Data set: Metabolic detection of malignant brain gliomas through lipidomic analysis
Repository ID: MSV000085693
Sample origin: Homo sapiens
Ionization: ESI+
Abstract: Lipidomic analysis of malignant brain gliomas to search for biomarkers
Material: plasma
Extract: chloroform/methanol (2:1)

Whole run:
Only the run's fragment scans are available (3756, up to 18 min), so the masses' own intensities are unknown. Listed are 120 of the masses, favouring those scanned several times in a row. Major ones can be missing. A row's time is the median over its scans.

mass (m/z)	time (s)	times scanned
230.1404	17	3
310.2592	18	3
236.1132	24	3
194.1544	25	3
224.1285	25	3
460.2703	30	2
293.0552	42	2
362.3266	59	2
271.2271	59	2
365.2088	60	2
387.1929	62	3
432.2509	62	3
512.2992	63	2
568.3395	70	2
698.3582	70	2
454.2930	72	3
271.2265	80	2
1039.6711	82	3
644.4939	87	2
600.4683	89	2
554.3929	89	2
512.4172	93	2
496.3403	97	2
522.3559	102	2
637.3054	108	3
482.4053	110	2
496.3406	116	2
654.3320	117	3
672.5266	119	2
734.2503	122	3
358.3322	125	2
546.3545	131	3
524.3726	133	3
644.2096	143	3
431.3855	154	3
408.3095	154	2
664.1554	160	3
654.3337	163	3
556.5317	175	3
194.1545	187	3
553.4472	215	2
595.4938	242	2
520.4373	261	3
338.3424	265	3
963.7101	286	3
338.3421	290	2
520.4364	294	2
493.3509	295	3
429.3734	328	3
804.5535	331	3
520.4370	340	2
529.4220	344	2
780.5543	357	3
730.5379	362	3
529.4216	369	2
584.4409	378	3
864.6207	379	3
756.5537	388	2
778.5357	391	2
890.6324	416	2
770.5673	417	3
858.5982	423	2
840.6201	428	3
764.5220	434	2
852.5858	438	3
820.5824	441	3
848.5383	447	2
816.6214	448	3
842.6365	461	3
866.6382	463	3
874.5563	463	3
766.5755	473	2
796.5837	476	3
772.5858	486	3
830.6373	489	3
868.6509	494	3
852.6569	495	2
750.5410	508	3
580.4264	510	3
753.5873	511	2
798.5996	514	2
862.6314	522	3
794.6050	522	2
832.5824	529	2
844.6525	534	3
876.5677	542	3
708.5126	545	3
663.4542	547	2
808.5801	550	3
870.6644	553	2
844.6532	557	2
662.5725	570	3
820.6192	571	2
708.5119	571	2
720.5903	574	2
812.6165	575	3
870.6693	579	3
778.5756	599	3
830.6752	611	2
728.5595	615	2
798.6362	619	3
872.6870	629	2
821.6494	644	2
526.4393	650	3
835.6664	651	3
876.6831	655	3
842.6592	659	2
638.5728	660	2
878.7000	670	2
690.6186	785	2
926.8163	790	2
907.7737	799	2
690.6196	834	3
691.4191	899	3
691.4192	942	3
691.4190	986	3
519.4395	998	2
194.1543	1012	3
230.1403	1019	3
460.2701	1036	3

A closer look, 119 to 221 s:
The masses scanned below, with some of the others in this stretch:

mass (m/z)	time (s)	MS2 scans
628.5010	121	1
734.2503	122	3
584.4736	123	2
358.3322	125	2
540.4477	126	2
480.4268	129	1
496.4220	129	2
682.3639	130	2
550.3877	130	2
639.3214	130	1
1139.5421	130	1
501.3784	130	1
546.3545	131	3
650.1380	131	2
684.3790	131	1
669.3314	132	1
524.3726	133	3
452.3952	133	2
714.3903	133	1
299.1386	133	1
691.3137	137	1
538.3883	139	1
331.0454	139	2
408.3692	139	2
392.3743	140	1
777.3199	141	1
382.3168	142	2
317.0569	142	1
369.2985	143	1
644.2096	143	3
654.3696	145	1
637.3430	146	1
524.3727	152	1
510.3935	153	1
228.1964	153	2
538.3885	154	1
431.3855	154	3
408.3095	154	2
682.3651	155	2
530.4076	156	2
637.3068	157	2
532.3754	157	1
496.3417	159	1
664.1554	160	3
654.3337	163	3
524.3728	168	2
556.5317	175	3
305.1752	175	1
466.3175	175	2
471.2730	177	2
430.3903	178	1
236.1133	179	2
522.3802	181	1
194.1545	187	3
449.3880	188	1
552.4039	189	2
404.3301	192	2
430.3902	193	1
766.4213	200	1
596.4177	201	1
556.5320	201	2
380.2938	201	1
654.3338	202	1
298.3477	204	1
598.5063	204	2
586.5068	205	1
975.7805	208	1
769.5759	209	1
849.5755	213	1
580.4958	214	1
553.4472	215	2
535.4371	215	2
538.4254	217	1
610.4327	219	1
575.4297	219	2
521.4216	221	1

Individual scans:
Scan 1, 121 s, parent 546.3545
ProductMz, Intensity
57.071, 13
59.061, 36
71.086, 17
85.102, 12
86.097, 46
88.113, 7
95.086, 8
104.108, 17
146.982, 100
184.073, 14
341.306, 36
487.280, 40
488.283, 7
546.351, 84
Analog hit: LPC 16:0 | [M+Na]+ | delta +28.0313 | +C2H4. Likely C26H54NO7P, observed as [M+Na]+. Likely change: C2H4 more (chain two carbons longer, or two methyls). Treat the relationship as a lead only.
Peak assignments: 57.071 C4H9+ | 71.086 C5H11+ | 85.102 C6H13+ | 86.097 C5H12N+ | 88.113 C5H14N+ | 95.086 C7H11+ | 104.108 C5H14NO+ | 146.982 C2H5NaO4P+ | 341.306 C21H41O3+ | 487.280 C23H45NaO7P+ (loss of C3H9N) | 546.351 precursor

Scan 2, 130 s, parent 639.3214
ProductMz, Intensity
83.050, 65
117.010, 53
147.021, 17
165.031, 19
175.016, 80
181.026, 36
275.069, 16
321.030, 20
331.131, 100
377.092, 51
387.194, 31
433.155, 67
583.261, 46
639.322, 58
Losses from the precursor: C4H8 to 583.261. By mass alone: 83.050 C5H7O+.

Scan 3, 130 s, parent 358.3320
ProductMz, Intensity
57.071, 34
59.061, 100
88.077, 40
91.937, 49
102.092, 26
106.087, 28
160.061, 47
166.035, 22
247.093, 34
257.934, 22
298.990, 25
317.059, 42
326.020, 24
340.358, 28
Best ion formula, uncertain: C21H44NO3+.

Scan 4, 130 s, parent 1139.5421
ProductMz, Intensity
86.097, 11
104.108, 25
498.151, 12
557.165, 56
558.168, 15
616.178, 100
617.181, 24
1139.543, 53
By mass alone: 104.108 C5H14NO+, 86.097 C5H12N+.

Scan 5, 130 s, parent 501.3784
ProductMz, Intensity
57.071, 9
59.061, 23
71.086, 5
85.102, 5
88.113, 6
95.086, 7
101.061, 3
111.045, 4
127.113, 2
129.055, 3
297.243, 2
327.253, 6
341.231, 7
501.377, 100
By mass alone: 101.061 C5H9O2+, 95.086 C7H11+, 88.113 C5H14N+, 85.102 C6H13+, 71.086 C5H11+, 59.061 C2H7N2+, 57.071 C4H9+.

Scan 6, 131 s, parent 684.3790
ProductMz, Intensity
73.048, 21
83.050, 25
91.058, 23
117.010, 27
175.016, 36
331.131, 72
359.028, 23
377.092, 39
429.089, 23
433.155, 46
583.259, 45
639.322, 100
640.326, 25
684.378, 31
Losses from the precursor: C2H7N to 639.322. By mass alone: 83.050 C5H7O+.

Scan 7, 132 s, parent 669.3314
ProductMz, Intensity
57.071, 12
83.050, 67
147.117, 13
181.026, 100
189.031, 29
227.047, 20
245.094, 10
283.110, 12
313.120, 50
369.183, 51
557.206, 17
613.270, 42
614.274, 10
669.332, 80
C34H55O9P2+; most likely C34H54O9P2 as [M+H]+. No structure assigned. Estimated probability 0.85.
Structure candidates for C34H54O9P2 [M+H]+, most likely first: COP(=O)(OCC1(CO)COP(=O)(Oc2ccc(C(C)(C)C)cc2C(C)(C)C)OC1)Oc1ccc(C(C)(C)C)cc1C(C)(C)C (in silico) 0.19 | not listed 0.81
Peak assignments: 57.071 C4H9+ | 83.050 C5H7O+ | 147.117 C11H15+ | 181.026 C5H10O5P+ | 189.031 C7H10O4P+ | 227.047 C10H12O4P+ | 245.094 C11H18O4P+ | 283.110 C14H20O4P+ | 313.120 C15H22O5P+ | 369.183 C19H30O5P+ | 557.206 C26H39O9P2+ (loss of C8H16) | 613.270 C30H47O9P2+ (loss of C4H8) | 669.332 precursor

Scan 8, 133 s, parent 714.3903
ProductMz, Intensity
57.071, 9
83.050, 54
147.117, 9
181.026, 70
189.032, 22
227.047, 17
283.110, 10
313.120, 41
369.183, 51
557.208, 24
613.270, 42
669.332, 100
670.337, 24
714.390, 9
By mass alone: 147.117 C11H15+, 83.050 C5H7O+, 57.071 C4H9+.

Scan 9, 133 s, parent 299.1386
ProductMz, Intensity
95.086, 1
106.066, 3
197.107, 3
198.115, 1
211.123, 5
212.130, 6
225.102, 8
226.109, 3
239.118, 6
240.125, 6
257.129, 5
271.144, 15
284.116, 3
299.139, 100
C17H19N2O3+; most likely C17H18N2O3 as [M+H]+. No structure assigned. Estimated probability 0.77.
Peak assignments: 95.086 C7H11+ | 106.066 C7H8N+ (loss of C10H11NO3) | 211.123 C14H15N2+ (loss of C3H4O3) | 225.102 C14H13N2O+ (loss of C3H6O2) | 239.118 C15H15N2O+ (loss of C2H4O2) | 257.129 C15H17N2O2+ (loss of C2H2O) | 271.144 C16H19N2O2+ (loss of CO) | 284.116 C16H16N2O3+• | 299.139 precursor

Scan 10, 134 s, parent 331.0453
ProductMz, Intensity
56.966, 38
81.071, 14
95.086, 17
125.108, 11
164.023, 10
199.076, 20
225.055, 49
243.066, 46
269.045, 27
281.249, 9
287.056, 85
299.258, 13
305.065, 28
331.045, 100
Losses from the precursor: CO2 to 287.056. By mass alone: 125.108 C7H13N2+, 95.086 C7H11+, 81.071 C6H9+.

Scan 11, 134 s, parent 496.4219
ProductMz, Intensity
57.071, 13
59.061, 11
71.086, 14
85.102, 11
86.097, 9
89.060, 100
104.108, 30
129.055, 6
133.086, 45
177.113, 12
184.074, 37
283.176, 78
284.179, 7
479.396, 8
By mass alone: 104.108 C5H14NO+, 89.060 C4H9O2+, 86.097 C5H12N+, 85.102 C6H13+, 71.086 C5H11+, 59.061 C2H7N2+, 57.071 C4H9+.

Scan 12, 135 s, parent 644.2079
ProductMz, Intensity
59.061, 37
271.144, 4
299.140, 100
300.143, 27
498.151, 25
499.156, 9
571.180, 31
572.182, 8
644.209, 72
Losses from the precursor: C6H10O4 to 498.151. By mass alone: 59.061 C2H7N2+.

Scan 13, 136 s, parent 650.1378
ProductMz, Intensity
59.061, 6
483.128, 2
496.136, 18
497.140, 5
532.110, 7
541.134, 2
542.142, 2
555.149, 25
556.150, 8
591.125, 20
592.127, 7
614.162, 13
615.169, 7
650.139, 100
Losses from the precursor: HCl to 614.162. By mass alone: 59.061 C2H7N2+.

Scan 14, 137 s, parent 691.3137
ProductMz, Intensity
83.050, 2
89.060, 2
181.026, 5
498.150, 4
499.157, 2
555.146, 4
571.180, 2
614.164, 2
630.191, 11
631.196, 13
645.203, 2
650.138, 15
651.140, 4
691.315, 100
Best ion formula, uncertain: C34H54NaO9P2+. This ion alone may not settle the call.

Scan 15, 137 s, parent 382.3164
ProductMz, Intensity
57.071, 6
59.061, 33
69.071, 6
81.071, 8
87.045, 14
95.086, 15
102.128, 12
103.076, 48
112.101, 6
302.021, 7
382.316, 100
By mass alone: 103.076 C5H11O2+, 102.128 C6H16N+, 95.086 C7H11+, 87.045 C4H7O2+, 81.071 C6H9+, 69.071 C5H9+, 59.061 C2H7N2+, 57.071 C4H9+.

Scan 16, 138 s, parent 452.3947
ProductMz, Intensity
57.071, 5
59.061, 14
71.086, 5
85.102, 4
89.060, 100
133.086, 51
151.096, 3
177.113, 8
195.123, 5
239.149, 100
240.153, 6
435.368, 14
[M+NH4]+ of C24H50O6; probably CCCCCCCCCCCCCCOCCOCCOCCOCCOCCO or a near isomer. Estimated probability 0.74. Likely class: Organooxygen compounds.
Peak assignments: 57.071 C4H9+ | 71.086 C5H11+ | 85.102 C6H13+ | 195.123 C8H19O5+ | 239.149 C10H23O6+ | 435.368 C24H51O6+ (loss of NH3)

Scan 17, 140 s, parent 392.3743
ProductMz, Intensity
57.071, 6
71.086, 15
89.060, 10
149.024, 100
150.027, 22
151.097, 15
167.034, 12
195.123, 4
The ion is C22H50NO4+.

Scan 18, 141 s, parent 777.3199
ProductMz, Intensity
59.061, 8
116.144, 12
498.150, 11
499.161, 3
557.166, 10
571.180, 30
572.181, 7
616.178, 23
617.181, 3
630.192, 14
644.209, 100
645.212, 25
By mass alone: 116.144 C7H18N+, 59.061 C2H7N2+.

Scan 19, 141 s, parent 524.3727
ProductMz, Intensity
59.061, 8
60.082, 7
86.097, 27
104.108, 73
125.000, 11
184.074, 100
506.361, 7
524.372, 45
This mass peaks at the same time as that of scan 1, and together they fit one molecule, C26H54NO7P, as [M+Na]+ there and [M+H]+ here. [M+H]+ of LPC 18:0, C26H54NO7P (rule-based lipid annotation).
Peak assignments: 60.082 C3H10N+ | 86.097 C5H12N+ | 104.108 C5H14NO+ | 125.000 C2H6O4P+ | 184.074 C5H15NO4P+ | 506.361 C26H53NO6P+ (loss of H2O) | 524.372 precursor

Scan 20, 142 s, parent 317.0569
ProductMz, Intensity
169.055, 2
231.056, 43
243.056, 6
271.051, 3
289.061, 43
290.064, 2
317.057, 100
Candidate ion formulas, none certain: C9H19O8P2+ 0.15.

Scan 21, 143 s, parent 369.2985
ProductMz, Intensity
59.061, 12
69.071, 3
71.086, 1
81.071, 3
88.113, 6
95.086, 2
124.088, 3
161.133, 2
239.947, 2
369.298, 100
The ion is C20H42NaO4+. This ion alone may not settle the call.

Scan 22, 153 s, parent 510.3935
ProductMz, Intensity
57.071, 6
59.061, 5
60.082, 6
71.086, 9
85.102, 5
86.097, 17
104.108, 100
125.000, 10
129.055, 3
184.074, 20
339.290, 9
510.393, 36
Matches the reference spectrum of LPC O-18:0: C26H56NO6P, ion [M+H]+.
Peak assignments: 57.071 C4H9+ | 60.082 C3H10N+ | 71.086 C5H11+ | 85.102 C6H13+ | 86.097 C5H12N+ | 104.108 C5H14NO+ | 125.000 C2H6O4P+ | 184.074 C5H15NO4P+ | 510.393 precursor

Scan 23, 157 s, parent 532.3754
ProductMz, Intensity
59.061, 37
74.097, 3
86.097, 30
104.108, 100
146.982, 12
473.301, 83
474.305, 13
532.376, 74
Elutes with scan 22, and the two masses fit one molecule, C26H56NO6P, as [M+H]+ there and [M+Na]+ here. The ion is then C26H56NNaO6P+.
Peak assignments: 86.097 C5H12N+ | 104.108 C5H14NO+ | 146.982 C2H5NaO4P+ | 473.301 C23H47NaO6P+ (loss of C3H9N) | 532.376 precursor

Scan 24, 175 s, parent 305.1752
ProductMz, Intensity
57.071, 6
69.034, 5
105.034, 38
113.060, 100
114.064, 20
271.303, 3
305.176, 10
The ion is C18H25O4+. Possibly formed in the source. Estimated probability 0.99.
Peak assignments: 57.071 C4H9+ | 69.034 C4H5O+ | 105.034 C7H5O+ | 113.060 C6H9O2+ (loss of C12H16O2) | 305.176 precursor

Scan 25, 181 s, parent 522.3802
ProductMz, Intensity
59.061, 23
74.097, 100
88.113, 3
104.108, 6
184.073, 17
By mass alone: 104.108 C5H14NO+, 74.097 C4H12N+, 59.061 C2H7N2+.

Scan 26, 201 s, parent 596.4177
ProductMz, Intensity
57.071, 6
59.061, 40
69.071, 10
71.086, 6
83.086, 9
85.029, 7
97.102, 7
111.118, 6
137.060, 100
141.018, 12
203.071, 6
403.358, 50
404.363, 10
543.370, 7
C33H58NO8+; most likely C33H54O8 as [M+NH4]+. No structure assigned. Estimated probability 0.96.
Peak assignments: 57.071 C4H9+ | 69.071 C5H9+ | 71.086 C5H11+ | 83.086 C6H11+ | 85.029 C4H5O2+ | 97.102 C7H13+ | 111.118 C8H15+ | 137.060 C8H9O2+ | 141.018 C6H5O4+ | 203.071 C12H11O3+ | 403.358 C27H47O2+ (loss of C6H11NO6) | 543.370 C33H51O6+ (loss of 2 H2O + NH3)

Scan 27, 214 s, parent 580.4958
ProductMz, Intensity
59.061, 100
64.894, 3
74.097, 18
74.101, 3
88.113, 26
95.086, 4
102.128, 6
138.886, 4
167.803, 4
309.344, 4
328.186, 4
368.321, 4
By mass alone: 102.128 C6H16N+, 88.113 C5H14N+, 74.097 C4H12N+, 59.061 C2H7N2+. Candidate ion formulas, none certain: C36H62N5O+ 0.42.

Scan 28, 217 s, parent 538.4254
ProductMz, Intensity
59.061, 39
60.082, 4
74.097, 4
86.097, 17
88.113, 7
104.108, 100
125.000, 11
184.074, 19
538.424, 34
The ion is C28H61NO6P+. Estimated probability 1.00.
Peak assignments: 60.082 C3H10N+ | 74.097 C4H12N+ | 86.097 C5H12N+ | 88.113 C5H14N+ | 104.108 C5H14NO+ | 125.000 C2H6O4P+ | 184.074 C5H15NO4P+ | 538.424 precursor

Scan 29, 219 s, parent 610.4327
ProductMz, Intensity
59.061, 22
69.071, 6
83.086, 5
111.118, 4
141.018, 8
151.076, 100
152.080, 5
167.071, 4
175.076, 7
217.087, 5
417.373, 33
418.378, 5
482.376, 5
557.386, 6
C34H60NO8+; most likely C34H56O8 as [M+NH4]+. No structure assigned. Estimated probability 0.99. Likely class: Prenol lipids.
Structure candidates for C34H56O8 [M+NH4]+, most likely first: Cc1c(OC2OC(C(=O)O)C(O)C(O)C2O)cc2c(c1C)OC(C)(CCCC(C)CCCC(C)CCCC(C)C)CC2 (in silico) 0.11 | not listed 0.89
Peak assignments: 69.071 C5H9+ | 83.086 C6H11+ | 141.018 C6H5O4+ | 151.076 C9H11O2+ | 167.071 C9H11O3+ | 175.076 C11H11O2+ | 217.087 C13H13O3+ | 417.373 C28H49O2+ (loss of C6H11NO6) | 557.386 C34H53O6+ (loss of 2 H2O + NH3)

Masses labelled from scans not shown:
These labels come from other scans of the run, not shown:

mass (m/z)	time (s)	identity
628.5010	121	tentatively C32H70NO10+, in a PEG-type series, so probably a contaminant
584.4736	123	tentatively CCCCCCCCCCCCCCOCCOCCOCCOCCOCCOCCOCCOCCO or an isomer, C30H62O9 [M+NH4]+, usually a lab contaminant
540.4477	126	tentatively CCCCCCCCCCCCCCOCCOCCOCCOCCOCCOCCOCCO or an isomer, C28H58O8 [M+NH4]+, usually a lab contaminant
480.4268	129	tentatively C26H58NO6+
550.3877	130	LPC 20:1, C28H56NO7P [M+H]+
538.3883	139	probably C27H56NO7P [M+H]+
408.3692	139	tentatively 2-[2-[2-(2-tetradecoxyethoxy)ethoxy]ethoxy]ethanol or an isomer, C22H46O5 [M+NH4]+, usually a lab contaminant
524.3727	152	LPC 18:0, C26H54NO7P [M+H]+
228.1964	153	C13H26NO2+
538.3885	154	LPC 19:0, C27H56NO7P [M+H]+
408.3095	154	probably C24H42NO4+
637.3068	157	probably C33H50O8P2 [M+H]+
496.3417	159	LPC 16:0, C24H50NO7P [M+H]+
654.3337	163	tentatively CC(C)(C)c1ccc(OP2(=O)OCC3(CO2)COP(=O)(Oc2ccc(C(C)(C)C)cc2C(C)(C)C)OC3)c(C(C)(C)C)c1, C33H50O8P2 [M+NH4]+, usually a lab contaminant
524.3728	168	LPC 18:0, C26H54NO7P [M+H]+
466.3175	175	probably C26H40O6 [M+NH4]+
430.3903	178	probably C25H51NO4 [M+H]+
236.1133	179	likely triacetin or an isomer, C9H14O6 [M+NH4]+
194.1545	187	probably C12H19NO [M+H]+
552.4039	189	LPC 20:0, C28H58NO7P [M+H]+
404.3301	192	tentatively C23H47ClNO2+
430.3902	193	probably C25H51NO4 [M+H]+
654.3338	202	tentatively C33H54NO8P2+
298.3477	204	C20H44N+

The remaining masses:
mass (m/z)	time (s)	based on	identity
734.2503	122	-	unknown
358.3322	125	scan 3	tentatively C21H44NO3+
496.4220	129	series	likely an ethoxylated polymer, one of a series with steps of C2H4O
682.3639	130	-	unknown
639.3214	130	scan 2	unknown
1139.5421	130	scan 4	unknown
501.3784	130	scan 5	unknown
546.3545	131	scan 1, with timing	probably [M+Na]+ of the molecule that gives 524.3726 (LPC 18:0)
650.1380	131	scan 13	unknown
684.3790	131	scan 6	unknown
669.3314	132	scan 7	probably C34H54O9P2 [M+H]+
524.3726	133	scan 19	LPC 18:0, C26H54NO7P [M+H]+
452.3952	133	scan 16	likely CCCCCCCCCCCCCCOCCOCCOCCOCCOCCO or an isomer, C24H50O6 [M+NH4]+, usually a lab contaminant
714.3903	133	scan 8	unknown
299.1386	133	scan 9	probably C17H18N2O3 [M+H]+
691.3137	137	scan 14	tentatively C34H54NaO9P2+
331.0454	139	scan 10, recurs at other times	unknown (perhaps background, or a peak's tail)
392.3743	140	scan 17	probably C22H50NO4+
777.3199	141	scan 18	unknown
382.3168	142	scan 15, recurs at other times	unknown (perhaps background, or a peak's tail)
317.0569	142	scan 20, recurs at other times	unknown (perhaps background, or a peak's tail)
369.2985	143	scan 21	probably C20H42NaO4+
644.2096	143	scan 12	unknown
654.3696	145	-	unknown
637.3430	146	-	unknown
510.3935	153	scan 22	putatively LPC O-18:0, C26H56NO6P [M+H]+
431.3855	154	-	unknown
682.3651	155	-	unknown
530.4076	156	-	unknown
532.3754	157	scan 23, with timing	probably [M+Na]+ of the molecule that gives 510.3935 (putatively LPC O-18:0)
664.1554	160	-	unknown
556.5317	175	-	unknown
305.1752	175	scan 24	C18H25O4+
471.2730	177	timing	probably [M+Na]+ of the molecule that gives 466.3175 (C26H40O6)
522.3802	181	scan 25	unknown
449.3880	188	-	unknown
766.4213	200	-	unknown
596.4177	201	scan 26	probably C33H54O8 [M+NH4]+
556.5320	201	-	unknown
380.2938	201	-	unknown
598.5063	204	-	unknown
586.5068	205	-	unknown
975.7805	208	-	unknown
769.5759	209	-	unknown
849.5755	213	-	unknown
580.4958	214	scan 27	unknown
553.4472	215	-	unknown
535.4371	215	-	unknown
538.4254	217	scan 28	C28H61NO6P+
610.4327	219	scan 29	probably C34H56O8 [M+NH4]+
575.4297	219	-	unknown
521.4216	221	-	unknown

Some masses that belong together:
- At 133 s, 2 masses probably come from one molecule, LPC 18:0 (C26H54NO7P): 524.3726 [M+H]+ and 546.3545 [M+Na]+.
- At 153 s, 2 masses probably come from one molecule, putatively LPC O-18:0 (C26H56NO6P): 510.3935 [M+H]+ and 532.3754 [M+Na]+.
- At 175 s, 2 masses probably come from one molecule, C26H40O6: 466.3175 [M+NH4]+ and 471.2730 [M+Na]+.